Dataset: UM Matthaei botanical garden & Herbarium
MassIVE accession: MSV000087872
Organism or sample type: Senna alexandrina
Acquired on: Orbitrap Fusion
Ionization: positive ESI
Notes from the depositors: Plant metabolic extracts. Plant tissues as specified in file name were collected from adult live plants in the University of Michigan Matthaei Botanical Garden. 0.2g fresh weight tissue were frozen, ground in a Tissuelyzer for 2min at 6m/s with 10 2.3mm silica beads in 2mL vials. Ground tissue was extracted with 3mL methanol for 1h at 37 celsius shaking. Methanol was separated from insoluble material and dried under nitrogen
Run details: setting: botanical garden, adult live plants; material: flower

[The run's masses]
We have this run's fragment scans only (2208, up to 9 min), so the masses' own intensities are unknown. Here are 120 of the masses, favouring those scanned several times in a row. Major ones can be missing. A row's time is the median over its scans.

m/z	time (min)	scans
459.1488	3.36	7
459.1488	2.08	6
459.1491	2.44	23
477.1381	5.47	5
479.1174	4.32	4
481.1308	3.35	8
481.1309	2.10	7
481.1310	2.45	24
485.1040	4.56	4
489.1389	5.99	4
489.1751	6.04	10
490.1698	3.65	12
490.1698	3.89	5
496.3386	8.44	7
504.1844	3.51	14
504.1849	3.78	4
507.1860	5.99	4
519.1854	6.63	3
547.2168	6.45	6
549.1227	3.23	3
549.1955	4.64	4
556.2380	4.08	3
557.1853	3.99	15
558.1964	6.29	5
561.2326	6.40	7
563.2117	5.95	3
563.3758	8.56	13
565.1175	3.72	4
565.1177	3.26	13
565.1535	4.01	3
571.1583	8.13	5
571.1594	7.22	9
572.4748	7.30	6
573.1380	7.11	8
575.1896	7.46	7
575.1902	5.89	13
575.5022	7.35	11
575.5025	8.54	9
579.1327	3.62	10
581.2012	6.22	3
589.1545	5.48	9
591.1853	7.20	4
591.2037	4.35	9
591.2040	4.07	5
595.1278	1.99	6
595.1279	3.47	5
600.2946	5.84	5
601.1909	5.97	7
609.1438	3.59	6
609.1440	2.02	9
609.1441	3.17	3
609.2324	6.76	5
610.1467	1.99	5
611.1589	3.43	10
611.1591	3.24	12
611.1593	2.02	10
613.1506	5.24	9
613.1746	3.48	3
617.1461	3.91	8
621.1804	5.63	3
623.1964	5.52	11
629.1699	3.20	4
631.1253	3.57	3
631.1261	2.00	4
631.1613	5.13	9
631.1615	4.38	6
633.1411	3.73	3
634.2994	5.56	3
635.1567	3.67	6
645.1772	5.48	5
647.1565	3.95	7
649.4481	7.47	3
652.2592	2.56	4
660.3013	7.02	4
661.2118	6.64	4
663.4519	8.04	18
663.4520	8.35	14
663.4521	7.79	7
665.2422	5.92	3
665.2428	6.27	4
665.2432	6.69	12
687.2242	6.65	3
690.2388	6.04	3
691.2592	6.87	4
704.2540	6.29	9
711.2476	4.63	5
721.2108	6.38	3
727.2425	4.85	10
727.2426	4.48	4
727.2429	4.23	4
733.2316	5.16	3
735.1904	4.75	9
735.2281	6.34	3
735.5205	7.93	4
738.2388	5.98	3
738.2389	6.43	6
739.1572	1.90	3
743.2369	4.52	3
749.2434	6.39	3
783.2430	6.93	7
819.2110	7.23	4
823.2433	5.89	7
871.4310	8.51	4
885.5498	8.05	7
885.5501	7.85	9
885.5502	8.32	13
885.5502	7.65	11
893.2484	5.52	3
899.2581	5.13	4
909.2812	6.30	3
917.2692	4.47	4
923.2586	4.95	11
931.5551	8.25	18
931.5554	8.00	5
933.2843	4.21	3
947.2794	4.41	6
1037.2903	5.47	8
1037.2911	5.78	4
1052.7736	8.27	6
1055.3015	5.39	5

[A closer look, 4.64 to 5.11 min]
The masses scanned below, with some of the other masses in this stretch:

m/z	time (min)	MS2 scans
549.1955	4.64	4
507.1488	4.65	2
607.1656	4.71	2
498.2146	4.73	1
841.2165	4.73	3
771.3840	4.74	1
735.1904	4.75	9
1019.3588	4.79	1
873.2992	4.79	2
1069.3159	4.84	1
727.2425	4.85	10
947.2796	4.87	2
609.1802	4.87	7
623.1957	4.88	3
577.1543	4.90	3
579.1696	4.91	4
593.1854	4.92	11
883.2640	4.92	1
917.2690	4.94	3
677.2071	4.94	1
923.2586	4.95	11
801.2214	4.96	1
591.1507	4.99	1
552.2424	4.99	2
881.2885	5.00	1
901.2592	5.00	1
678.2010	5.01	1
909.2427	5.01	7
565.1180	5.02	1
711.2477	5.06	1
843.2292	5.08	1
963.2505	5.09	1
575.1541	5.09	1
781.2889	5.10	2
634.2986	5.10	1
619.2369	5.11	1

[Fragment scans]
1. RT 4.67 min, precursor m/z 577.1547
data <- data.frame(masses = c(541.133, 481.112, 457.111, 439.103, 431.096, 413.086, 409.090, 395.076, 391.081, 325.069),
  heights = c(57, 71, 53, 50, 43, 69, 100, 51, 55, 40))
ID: C27H29O14+; most likely C27H28O14 as [M+H]+. No structure assigned. Class: Flavonoids.
Fragment ions:
395.076: C21H15O8+
409.090: C22H17O8+
413.086: C21H17O9+
431.096: C21H19O10+
439.103: C23H19O9+
457.111: C23H21O10+
481.112: C25H21O10+
541.133: C27H25O12+ (loss of 2 H2O)

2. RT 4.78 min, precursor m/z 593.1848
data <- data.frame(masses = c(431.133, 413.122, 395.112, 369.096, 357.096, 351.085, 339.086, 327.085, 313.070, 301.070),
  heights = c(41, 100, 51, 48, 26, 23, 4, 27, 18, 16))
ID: C28H33O14+; most likely C28H32O14 as [M+H]+. No structure assigned. Class: Flavonoids.
Chance of each structure for C28H32O14 [M+H]+:
COc1cc(-c2cc(=O)c3c(O)c(C4CC(O)C(O)C(C)O4)c(OC4OC(CO)C(O)C(O)C4O)cc3o2)ccc1O (0.18)
Torosaflavone B 3'-O-glucopyranoside, COc1ccc(-c2cc(=O)c3c(O)c(C4CC(O)C(O)C(C)O4)c(O)cc3o2)cc1OC1OC(CO)C(O)C(O)C1O (0.05)
other (0.77)
Fragment ions:
301.070: C16H13O6+
313.070: C17H13O6+
327.085: C18H15O6+
339.086: C19H15O6+
351.085: C20H15O6+
357.096: C19H17O7+
369.096: C20H17O7+
395.112: C22H19O7+
413.122: C22H21O8+
431.133: C22H23O9+

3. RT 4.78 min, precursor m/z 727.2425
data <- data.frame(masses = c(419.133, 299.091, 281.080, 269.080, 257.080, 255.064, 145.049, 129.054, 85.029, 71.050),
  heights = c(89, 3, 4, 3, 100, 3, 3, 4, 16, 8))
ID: C33H43O18+; most likely C33H42O18 as [M+H]+. No structure assigned.
Fragment ions:
71.050: C4H7O+
85.029: C4H5O2+
257.080: C15H13O4+
419.133: C21H23O9+

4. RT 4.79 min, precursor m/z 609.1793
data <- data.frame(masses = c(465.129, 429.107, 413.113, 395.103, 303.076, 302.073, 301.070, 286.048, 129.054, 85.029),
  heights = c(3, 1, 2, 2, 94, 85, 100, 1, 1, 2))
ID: Tentatively Diosmin, COc1ccc(-c2cc(=O)c3c(O)cc(OC4OC(COC5OC(C)C(O)C(O)C5O)C(O)C(O)C4O)cc3o2)cc1O or a related isomer (C28H32O15, [M+H]+). Class: Flavonoids.
Fragment ions:
301.070: C16H13O6+

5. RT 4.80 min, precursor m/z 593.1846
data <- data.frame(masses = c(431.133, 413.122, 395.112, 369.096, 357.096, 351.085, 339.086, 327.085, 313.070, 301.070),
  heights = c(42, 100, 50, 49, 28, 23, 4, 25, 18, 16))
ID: C28H33O14+; most likely C28H32O14 as [M+H]+. No structure assigned. Class: Flavonoids.
Chance of each structure for C28H32O14 [M+H]+:
COc1cc(-c2cc(=O)c3c(O)c(C4CC(O)C(O)C(C)O4)c(OC4OC(CO)C(O)C(O)C4O)cc3o2)ccc1O (0.18)
Torosaflavone B 3'-O-glucopyranoside, COc1ccc(-c2cc(=O)c3c(O)c(C4CC(O)C(O)C(C)O4)c(O)cc3o2)cc1OC1OC(CO)C(O)C(O)C1O (0.05)
other (0.77)
Fragment ions:
301.070: C16H13O6+
313.070: C17H13O6+
327.085: C18H15O6+
339.086: C19H15O6+
351.085: C20H15O6+
357.096: C19H17O7+
369.096: C20H17O7+
395.112: C22H19O7+
413.122: C22H21O8+
431.133: C22H23O9+

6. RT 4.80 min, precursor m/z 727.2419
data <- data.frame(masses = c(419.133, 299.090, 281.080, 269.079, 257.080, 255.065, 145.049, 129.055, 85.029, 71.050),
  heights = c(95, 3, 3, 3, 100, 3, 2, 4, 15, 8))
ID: C33H43O18+; most likely C33H42O18 as [M+H]+. No structure assigned.
Fragment ions:
71.050: C4H7O+
85.029: C4H5O2+
257.080: C15H13O4+
419.133: C21H23O9+

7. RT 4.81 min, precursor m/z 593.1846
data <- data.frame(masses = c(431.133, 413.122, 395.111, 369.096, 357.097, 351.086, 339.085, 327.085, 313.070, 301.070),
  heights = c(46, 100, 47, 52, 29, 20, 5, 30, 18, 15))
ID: C28H33O14+; most likely C28H32O14 as [M+H]+. No structure assigned. Class: Flavonoids.
Chance of each structure for C28H32O14 [M+H]+:
COc1cc(-c2cc(=O)c3c(O)c(C4CC(O)C(O)C(C)O4)c(OC4OC(CO)C(O)C(O)C4O)cc3o2)ccc1O (0.18)
Torosaflavone B 3'-O-glucopyranoside, COc1ccc(-c2cc(=O)c3c(O)c(C4CC(O)C(O)C(C)O4)c(O)cc3o2)cc1OC1OC(CO)C(O)C(O)C1O (0.05)
other (0.77)
Fragment ions:
301.070: C16H13O6+
313.070: C17H13O6+
327.085: C18H15O6+
339.085: C19H15O6+
351.086: C20H15O6+
357.097: C19H17O7+
369.096: C20H17O7+
395.111: C22H19O7+
413.122: C22H21O8+
431.133: C22H23O9+

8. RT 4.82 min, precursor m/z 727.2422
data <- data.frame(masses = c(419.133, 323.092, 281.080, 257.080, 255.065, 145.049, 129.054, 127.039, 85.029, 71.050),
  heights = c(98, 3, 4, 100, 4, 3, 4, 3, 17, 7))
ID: C33H43O18+; most likely C33H42O18 as [M+H]+. No structure assigned.
Fragment ions:
71.050: C4H7O+
85.029: C4H5O2+
255.065: C15H11O4+
257.080: C15H13O4+
419.133: C21H23O9+

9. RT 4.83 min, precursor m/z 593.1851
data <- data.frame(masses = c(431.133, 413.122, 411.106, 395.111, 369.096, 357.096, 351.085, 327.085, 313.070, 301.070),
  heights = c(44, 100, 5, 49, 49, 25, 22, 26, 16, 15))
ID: Composition C28H33O14+; not identified further. Class: Flavonoids.
Fragment ions:
301.070: C16H13O6+
313.070: C17H13O6+
327.085: C18H15O6+
351.085: C20H15O6+
357.096: C19H17O7+
369.096: C20H17O7+
395.111: C22H19O7+
411.106: C22H19O8+
413.122: C22H21O8+
431.133: C22H23O9+

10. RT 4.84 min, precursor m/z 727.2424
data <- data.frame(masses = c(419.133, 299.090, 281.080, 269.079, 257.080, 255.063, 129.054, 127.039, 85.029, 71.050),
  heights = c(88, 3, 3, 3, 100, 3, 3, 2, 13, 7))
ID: C33H43O18+; most likely C33H42O18 as [M+H]+. No structure assigned.
Fragment ions:
71.050: C4H7O+
85.029: C4H5O2+
257.080: C15H13O4+
419.133: C21H23O9+

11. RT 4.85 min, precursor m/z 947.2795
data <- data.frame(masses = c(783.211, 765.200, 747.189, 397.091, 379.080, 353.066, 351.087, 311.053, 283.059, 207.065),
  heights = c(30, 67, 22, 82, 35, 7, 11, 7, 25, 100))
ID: C44H51O23+; most likely C44H50O23 as [M+H]+. No structure assigned.
Fragment ions:
207.065: C11H11O4+
283.059: C16H11O5+
351.087: C20H15O6+
353.066: C19H13O7+
379.080: C21H15O7+
397.091: C21H17O8+
765.200: C38H37O17+
783.211: C38H39O18+

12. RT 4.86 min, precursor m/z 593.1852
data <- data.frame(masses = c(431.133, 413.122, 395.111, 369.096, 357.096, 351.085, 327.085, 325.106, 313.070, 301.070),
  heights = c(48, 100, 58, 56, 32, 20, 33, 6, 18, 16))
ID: C28H33O14+; most likely C28H32O14 as [M+H]+. No structure assigned. Class: Flavonoids.
Chance of each structure for C28H32O14 [M+H]+:
COc1cc(-c2cc(=O)c3c(O)c(C4CC(O)C(O)C(C)O4)c(OC4OC(CO)C(O)C(O)C4O)cc3o2)ccc1O (0.18)
Torosaflavone B 3'-O-glucopyranoside, COc1ccc(-c2cc(=O)c3c(O)c(C4CC(O)C(O)C(C)O4)c(O)cc3o2)cc1OC1OC(CO)C(O)C(O)C1O (0.05)
other (0.77)
Fragment ions:
301.070: C16H13O6+
313.070: C17H13O6+
325.106: C19H17O5+
327.085: C18H15O6+
351.085: C20H15O6+
357.096: C19H17O7+
369.096: C20H17O7+
413.122: C22H21O8+
431.133: C22H23O9+

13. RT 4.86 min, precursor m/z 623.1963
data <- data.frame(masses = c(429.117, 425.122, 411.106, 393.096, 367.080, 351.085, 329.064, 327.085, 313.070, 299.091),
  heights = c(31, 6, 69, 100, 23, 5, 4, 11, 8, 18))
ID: C29H35O15+; most likely C29H34O15 as [M+H]+. No structure assigned.
Fragment ions:
299.091: C17H15O5+
313.070: C17H13O6+
327.085: C18H15O6+
367.080: C20H15O7+
411.106: C22H19O8+
425.122: C23H21O8+
429.117: C22H21O9+

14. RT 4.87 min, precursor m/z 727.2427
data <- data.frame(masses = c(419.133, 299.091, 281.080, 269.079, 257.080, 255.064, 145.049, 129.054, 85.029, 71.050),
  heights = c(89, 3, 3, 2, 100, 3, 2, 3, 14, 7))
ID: C33H43O18+; most likely C33H42O18 as [M+H]+. No structure assigned.
Fragment ions:
71.050: C4H7O+
85.029: C4H5O2+
257.080: C15H13O4+
419.133: C21H23O9+

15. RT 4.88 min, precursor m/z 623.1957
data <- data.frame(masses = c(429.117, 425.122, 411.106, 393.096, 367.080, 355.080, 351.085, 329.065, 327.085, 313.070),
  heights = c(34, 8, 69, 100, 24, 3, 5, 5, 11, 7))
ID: C29H35O15+; most likely C29H34O15 as [M+H]+. No structure assigned.
Fragment ions:
313.070: C17H13O6+
327.085: C18H15O6+
329.065: C17H13O7+
351.085: C20H15O6+
367.080: C20H15O7+
411.106: C22H19O8+
425.122: C23H21O8+
429.117: C22H21O9+

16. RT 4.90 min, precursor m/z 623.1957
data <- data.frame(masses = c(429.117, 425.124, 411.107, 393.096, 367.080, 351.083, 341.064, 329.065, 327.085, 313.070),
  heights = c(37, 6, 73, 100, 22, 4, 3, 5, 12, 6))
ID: C29H35O15+; most likely C29H34O15 as [M+H]+. No structure assigned. Class: Flavonoids.
Fragment ions:
313.070: C17H13O6+
329.065: C17H13O7+
367.080: C20H15O7+
411.107: C22H19O8+
425.124: C23H21O8+
429.117: C22H21O9+

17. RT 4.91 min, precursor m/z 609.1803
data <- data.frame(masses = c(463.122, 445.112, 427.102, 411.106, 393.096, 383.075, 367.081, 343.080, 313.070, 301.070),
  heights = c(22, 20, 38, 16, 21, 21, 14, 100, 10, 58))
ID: Tentatively COc1cc2oc(-c3ccc(O)c(O)c3)cc(=O)c2c(O)c1C1OC(CO)C(O)C(O)C1OC1OC(C)C(O)C(O)C1O or a related isomer (C28H32O15, [M+H]+).
Fragment ions:
301.070: C16H13O6+
313.070: C17H13O6+
343.080: C18H15O7+
367.081: C20H15O7+
383.075: C20H15O8+
411.106: C22H19O8+
427.102: C22H19O9+
445.112: C22H21O10+
463.122: C22H23O11+

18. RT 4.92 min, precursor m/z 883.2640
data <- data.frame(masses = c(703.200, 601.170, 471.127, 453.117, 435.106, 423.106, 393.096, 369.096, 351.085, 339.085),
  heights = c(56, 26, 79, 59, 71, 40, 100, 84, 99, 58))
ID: Losses from the precursor: C6H12O6 to 703.200.

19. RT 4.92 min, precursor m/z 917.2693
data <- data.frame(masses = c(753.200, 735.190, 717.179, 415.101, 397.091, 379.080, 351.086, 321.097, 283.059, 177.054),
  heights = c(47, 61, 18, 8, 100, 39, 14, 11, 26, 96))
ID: Composition C43H49O22+; not identified further.
Fragment ions:
177.054: C10H9O3+
283.059: C16H11O5+
321.097: C16H17O7+
351.086: C20H15O6+
379.080: C21H15O7+
397.091: C21H17O8+
735.190: C37H35O16+
753.200: C37H37O17+

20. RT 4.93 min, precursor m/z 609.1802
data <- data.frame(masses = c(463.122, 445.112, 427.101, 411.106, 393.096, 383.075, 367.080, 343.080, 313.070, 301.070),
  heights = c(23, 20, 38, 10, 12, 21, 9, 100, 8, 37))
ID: Tentatively COc1cc(-c2cc(=O)c3c(O)c(C4OC(CO)C(O)C(O)C4OC4OC(C)C(O)C(O)C4O)c(O)cc3o2)ccc1O or a related isomer (C28H32O15, [M+H]+).
Fragment ions:
301.070: C16H13O6+
313.070: C17H13O6+
343.080: C18H15O7+
367.080: C20H15O7+
383.075: C20H15O8+
411.106: C22H19O8+
427.101: C22H19O9+
445.112: C22H21O10+
463.122: C22H23O11+

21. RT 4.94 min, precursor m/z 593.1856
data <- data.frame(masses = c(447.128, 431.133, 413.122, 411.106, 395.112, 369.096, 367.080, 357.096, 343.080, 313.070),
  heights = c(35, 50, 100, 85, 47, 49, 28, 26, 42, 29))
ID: C28H33O14+; most likely C28H32O14 as [M+H]+. No structure assigned. Class: Flavonoids.
Chance of each structure for C28H32O14 [M+H]+:
COc1cc(-c2cc(=O)c3c(O)c(C4CC(O)C(O)C(C)O4)c(OC4OC(CO)C(O)C(O)C4O)cc3o2)ccc1O (0.18)
Torosaflavone B 3'-O-glucopyranoside, COc1ccc(-c2cc(=O)c3c(O)c(C4CC(O)C(O)C(C)O4)c(O)cc3o2)cc1OC1OC(CO)C(O)C(O)C1O (0.05)
other (0.77)
Fragment ions:
313.070: C17H13O6+
343.080: C18H15O7+
357.096: C19H17O7+
367.080: C20H15O7+
369.096: C20H17O7+
395.112: C22H19O7+
411.106: C22H19O8+
413.122: C22H21O8+
431.133: C22H23O9+
447.128: C22H23O10+

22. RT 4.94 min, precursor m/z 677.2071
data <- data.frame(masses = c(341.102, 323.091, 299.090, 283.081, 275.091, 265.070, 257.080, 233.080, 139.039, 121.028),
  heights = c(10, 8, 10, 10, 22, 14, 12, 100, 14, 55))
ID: Tentative composition C32H37O16+.
Fragment ions:
121.028: C7H5O2+
139.039: C7H7O3+
233.080: C13H13O4+
257.080: C15H13O4+
265.070: C13H13O6+
275.091: C15H15O5+
283.081: C13H15O7+
299.090: C17H15O5+
323.091: C19H15O5+
341.102: C19H17O6+

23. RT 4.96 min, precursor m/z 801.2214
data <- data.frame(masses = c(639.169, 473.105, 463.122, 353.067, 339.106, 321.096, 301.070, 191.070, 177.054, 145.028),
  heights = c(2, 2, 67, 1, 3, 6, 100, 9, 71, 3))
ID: C38H41O19+; most likely C38H40O19 as [M+H]+. No structure assigned.
Fragment ions:
177.054: C10H9O3+
191.070: C11H11O3+
301.070: C16H13O6+
321.096: C16H17O7+
463.122: C22H23O11+

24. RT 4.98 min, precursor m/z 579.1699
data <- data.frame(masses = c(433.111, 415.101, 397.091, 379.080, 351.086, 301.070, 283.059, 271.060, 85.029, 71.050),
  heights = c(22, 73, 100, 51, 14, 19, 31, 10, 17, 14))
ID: Tentatively isovitexin 2''-O-rhamnoside, CC1OC(OC2C(c3c(O)cc4oc(-c5ccc(O)cc5)cc(=O)c4c3O)OC(CO)C(O)C2O)C(O)C(O)C1O or a related isomer (C27H30O14, [M+H]+).
Fragment ions:
71.050: C4H7O+
85.029: C4H5O2+
271.060: C15H11O5+
283.059: C16H11O5+
301.070: C16H13O6+
351.086: C20H15O6+
397.091: C21H17O8+
415.101: C21H19O9+
433.111: C21H21O10+

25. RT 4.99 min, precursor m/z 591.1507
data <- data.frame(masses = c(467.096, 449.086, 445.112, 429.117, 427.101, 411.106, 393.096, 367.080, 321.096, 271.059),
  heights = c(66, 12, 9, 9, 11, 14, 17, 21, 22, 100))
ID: Tentative composition C31H27O12+.
Fragment ions:
271.059: C15H11O5+
321.096: C16H17O7+
367.080: C20H15O7+
393.096: C22H17O7+
411.106: C22H19O8+
427.101: C22H19O9+
429.117: C22H21O9+
445.112: C22H21O10+
449.086: C24H17O9+
467.096: C24H19O10+

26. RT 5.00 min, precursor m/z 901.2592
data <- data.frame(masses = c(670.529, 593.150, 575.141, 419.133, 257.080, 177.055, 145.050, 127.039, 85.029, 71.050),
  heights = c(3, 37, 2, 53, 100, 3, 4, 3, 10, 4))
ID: Tentative composition C42H46NO21+. What was isolated is the M+1 isotope of that ion.

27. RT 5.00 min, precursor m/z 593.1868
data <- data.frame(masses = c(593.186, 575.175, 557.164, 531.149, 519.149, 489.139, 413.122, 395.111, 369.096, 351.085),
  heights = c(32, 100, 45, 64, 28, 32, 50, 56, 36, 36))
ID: Tentatively COc1ccc(-c2cc(=O)c3c(O)c(C4CC(O)C(O)C(C)O4)c(OC4OC(CO)C(O)C(O)C4O)cc3o2)cc1O or a related isomer (C28H32O14, [M+H]+). Class: Flavonoids.
Fragment ions:
351.085: C20H15O6+
369.096: C20H17O7+
395.111: C22H19O7+
413.122: C22H21O8+
489.139: C24H25O11+
519.149: C25H27O12+ (loss of C3H6O2)
531.149: C26H27O12+ (loss of C2H6O2)
557.164: C28H29O12+ (loss of 2 H2O)
575.175: C28H31O13+ (loss of H2O)
593.186: C28H33O14+ (precursor)

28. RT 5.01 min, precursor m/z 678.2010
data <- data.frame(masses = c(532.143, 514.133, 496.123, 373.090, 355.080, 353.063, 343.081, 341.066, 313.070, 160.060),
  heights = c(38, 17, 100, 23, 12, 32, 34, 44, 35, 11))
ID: Losses from the precursor: C6H10O4 to 532.143.

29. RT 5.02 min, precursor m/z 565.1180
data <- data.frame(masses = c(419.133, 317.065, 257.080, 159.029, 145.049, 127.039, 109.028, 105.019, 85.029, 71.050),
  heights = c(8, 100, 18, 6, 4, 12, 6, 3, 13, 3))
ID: [M+H]+ of C25H24O15; probably Isorhamnetin 3-(6''-malonylglucoside), COc1cc(-c2oc3cc(O)cc(O)c3c(=O)c2OC2OC(COC(=O)CC(=O)O)C(O)C(O)C2O)ccc1O or a near isomer. Class: Flavonoids.
Chance of each structure for C25H24O15 [M+H]+:
Isorhamnetin 3-(6''-malonylglucoside), COc1cc(-c2oc3cc(O)cc(O)c3c(=O)c2OC2OC(COC(=O)CC(=O)O)C(O)C(O)C2O)ccc1O (0.47)
other (0.53)
Fragment ions:
85.029: C4H5O2+
109.028: C6H5O2+
127.039: C6H7O3+
145.049: C6H9O4+
159.029: C6H7O5+
257.080: C15H13O4+
317.065: C16H13O7+
419.133: C21H23O9+

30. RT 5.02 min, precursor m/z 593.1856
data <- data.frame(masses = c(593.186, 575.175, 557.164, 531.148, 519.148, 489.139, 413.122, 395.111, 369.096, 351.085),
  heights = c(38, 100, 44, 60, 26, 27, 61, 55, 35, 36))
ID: Tentatively COc1ccc(-c2cc(=O)c3c(O)c(C4CC(O)C(O)C(C)O4)c(OC4OC(CO)C(O)C(O)C4O)cc3o2)cc1O or a related isomer (C28H32O14, [M+H]+). Class: Flavonoids.
Fragment ions:
351.085: C20H15O6+
369.096: C20H17O7+
395.111: C22H19O7+
413.122: C22H21O8+
489.139: C24H25O11+
519.148: C25H27O12+ (loss of C3H6O2)
531.148: C26H27O12+ (loss of C2H6O2)
557.164: C28H29O12+ (loss of 2 H2O)
575.175: C28H31O13+ (loss of H2O)
593.186: C28H33O14+ (precursor)

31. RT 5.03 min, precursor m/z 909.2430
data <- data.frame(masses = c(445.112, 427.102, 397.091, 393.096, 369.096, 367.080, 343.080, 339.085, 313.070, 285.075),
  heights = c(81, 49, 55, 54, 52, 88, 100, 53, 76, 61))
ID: C42H46NaO21+; most likely C42H46O21 as [M+Na]+. No structure assigned. This ion alone may not settle the call.
Fragment ions:
285.075: C16H13O5+

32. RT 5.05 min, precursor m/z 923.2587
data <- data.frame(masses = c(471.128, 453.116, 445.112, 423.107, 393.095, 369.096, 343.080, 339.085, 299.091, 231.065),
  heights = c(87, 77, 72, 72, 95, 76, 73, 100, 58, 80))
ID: Tentative composition C43H48NaO21+. This ion alone may not settle the call.
Fragment ions:
231.065: C13H11O4+
393.095: C20H18NaO7+

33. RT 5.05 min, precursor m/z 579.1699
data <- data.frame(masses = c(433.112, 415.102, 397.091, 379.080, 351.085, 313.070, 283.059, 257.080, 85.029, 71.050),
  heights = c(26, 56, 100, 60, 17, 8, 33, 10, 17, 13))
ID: Tentatively isovitexin 2''-O-rhamnoside, CC1OC(OC2C(c3c(O)cc4oc(-c5ccc(O)cc5)cc(=O)c4c3O)OC(CO)C(O)C2O)C(O)C(O)C1O or a related isomer (C27H30O14, [M+H]+).
Fragment ions:
71.050: C4H7O+
85.029: C4H5O2+
257.080: C15H13O4+
283.059: C16H11O5+
313.070: C17H13O6+
351.085: C20H15O6+
397.091: C21H17O8+
415.102: C21H19O9+
433.112: C21H21O10+

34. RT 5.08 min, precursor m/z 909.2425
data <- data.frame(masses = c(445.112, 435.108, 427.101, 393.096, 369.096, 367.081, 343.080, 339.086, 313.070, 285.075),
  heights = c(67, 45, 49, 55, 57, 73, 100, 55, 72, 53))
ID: Tentative composition C42H46NaO21+. This ion alone may not settle the call.

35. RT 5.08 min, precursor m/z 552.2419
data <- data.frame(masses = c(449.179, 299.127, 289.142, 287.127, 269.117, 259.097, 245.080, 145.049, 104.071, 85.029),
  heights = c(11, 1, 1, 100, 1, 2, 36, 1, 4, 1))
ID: Ranked ion formulas (unconfirmed): C25H39NNaO11+, score 0.26; C20H43NO14P+, score 0.22; C27H38NO11+, score 0.13.

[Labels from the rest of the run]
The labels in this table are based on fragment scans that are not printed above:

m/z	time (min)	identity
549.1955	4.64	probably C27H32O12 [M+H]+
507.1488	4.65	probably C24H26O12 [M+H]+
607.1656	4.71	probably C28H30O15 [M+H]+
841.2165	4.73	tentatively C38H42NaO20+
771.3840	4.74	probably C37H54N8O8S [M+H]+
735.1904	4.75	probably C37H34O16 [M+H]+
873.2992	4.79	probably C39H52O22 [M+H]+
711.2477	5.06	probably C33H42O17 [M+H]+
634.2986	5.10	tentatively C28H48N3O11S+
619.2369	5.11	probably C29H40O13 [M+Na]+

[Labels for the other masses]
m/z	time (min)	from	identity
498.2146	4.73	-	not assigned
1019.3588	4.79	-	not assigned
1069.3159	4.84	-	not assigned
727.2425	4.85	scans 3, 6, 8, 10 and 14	probably C33H42O18 [M+H]+
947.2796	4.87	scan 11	probably C44H50O23 [M+H]+
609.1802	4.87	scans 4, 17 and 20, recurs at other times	tentatively Diosmin or an isomer, C28H32O15 [M+H]+ (perhaps background, or a peak's tail)
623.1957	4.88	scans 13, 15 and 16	probably C29H34O15 [M+H]+
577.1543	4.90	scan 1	probably C27H28O14 [M+H]+
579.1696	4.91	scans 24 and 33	tentatively isovitexin 2''-O-rhamnoside or an isomer, C27H30O14 [M+H]+
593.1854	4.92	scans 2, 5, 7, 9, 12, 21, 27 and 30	tentatively COc1ccc(-c2cc(=O)c3c(O)c(C4CC(O)C(O)C(C)O4)c(OC4OC(CO)C(O)C(O)C4O)cc3o2)cc1O or an isomer, C28H32O14 [M+H]+
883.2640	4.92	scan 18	not assigned
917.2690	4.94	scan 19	C43H49O22+
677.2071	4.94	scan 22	tentatively C32H37O16+
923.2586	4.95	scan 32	tentatively C43H48NaO21+
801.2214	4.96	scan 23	probably C38H40O19 [M+H]+
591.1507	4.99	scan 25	tentatively C31H27O12+
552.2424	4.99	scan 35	not assigned
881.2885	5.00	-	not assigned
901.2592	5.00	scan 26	perhaps an isotope peak of C42H46NO21+
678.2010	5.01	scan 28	not assigned
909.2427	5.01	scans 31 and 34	probably C42H46O21 [M+Na]+
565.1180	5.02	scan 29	likely Isorhamnetin 3-(6''-malonylglucoside) or an isomer, C25H24O15 [M+H]+
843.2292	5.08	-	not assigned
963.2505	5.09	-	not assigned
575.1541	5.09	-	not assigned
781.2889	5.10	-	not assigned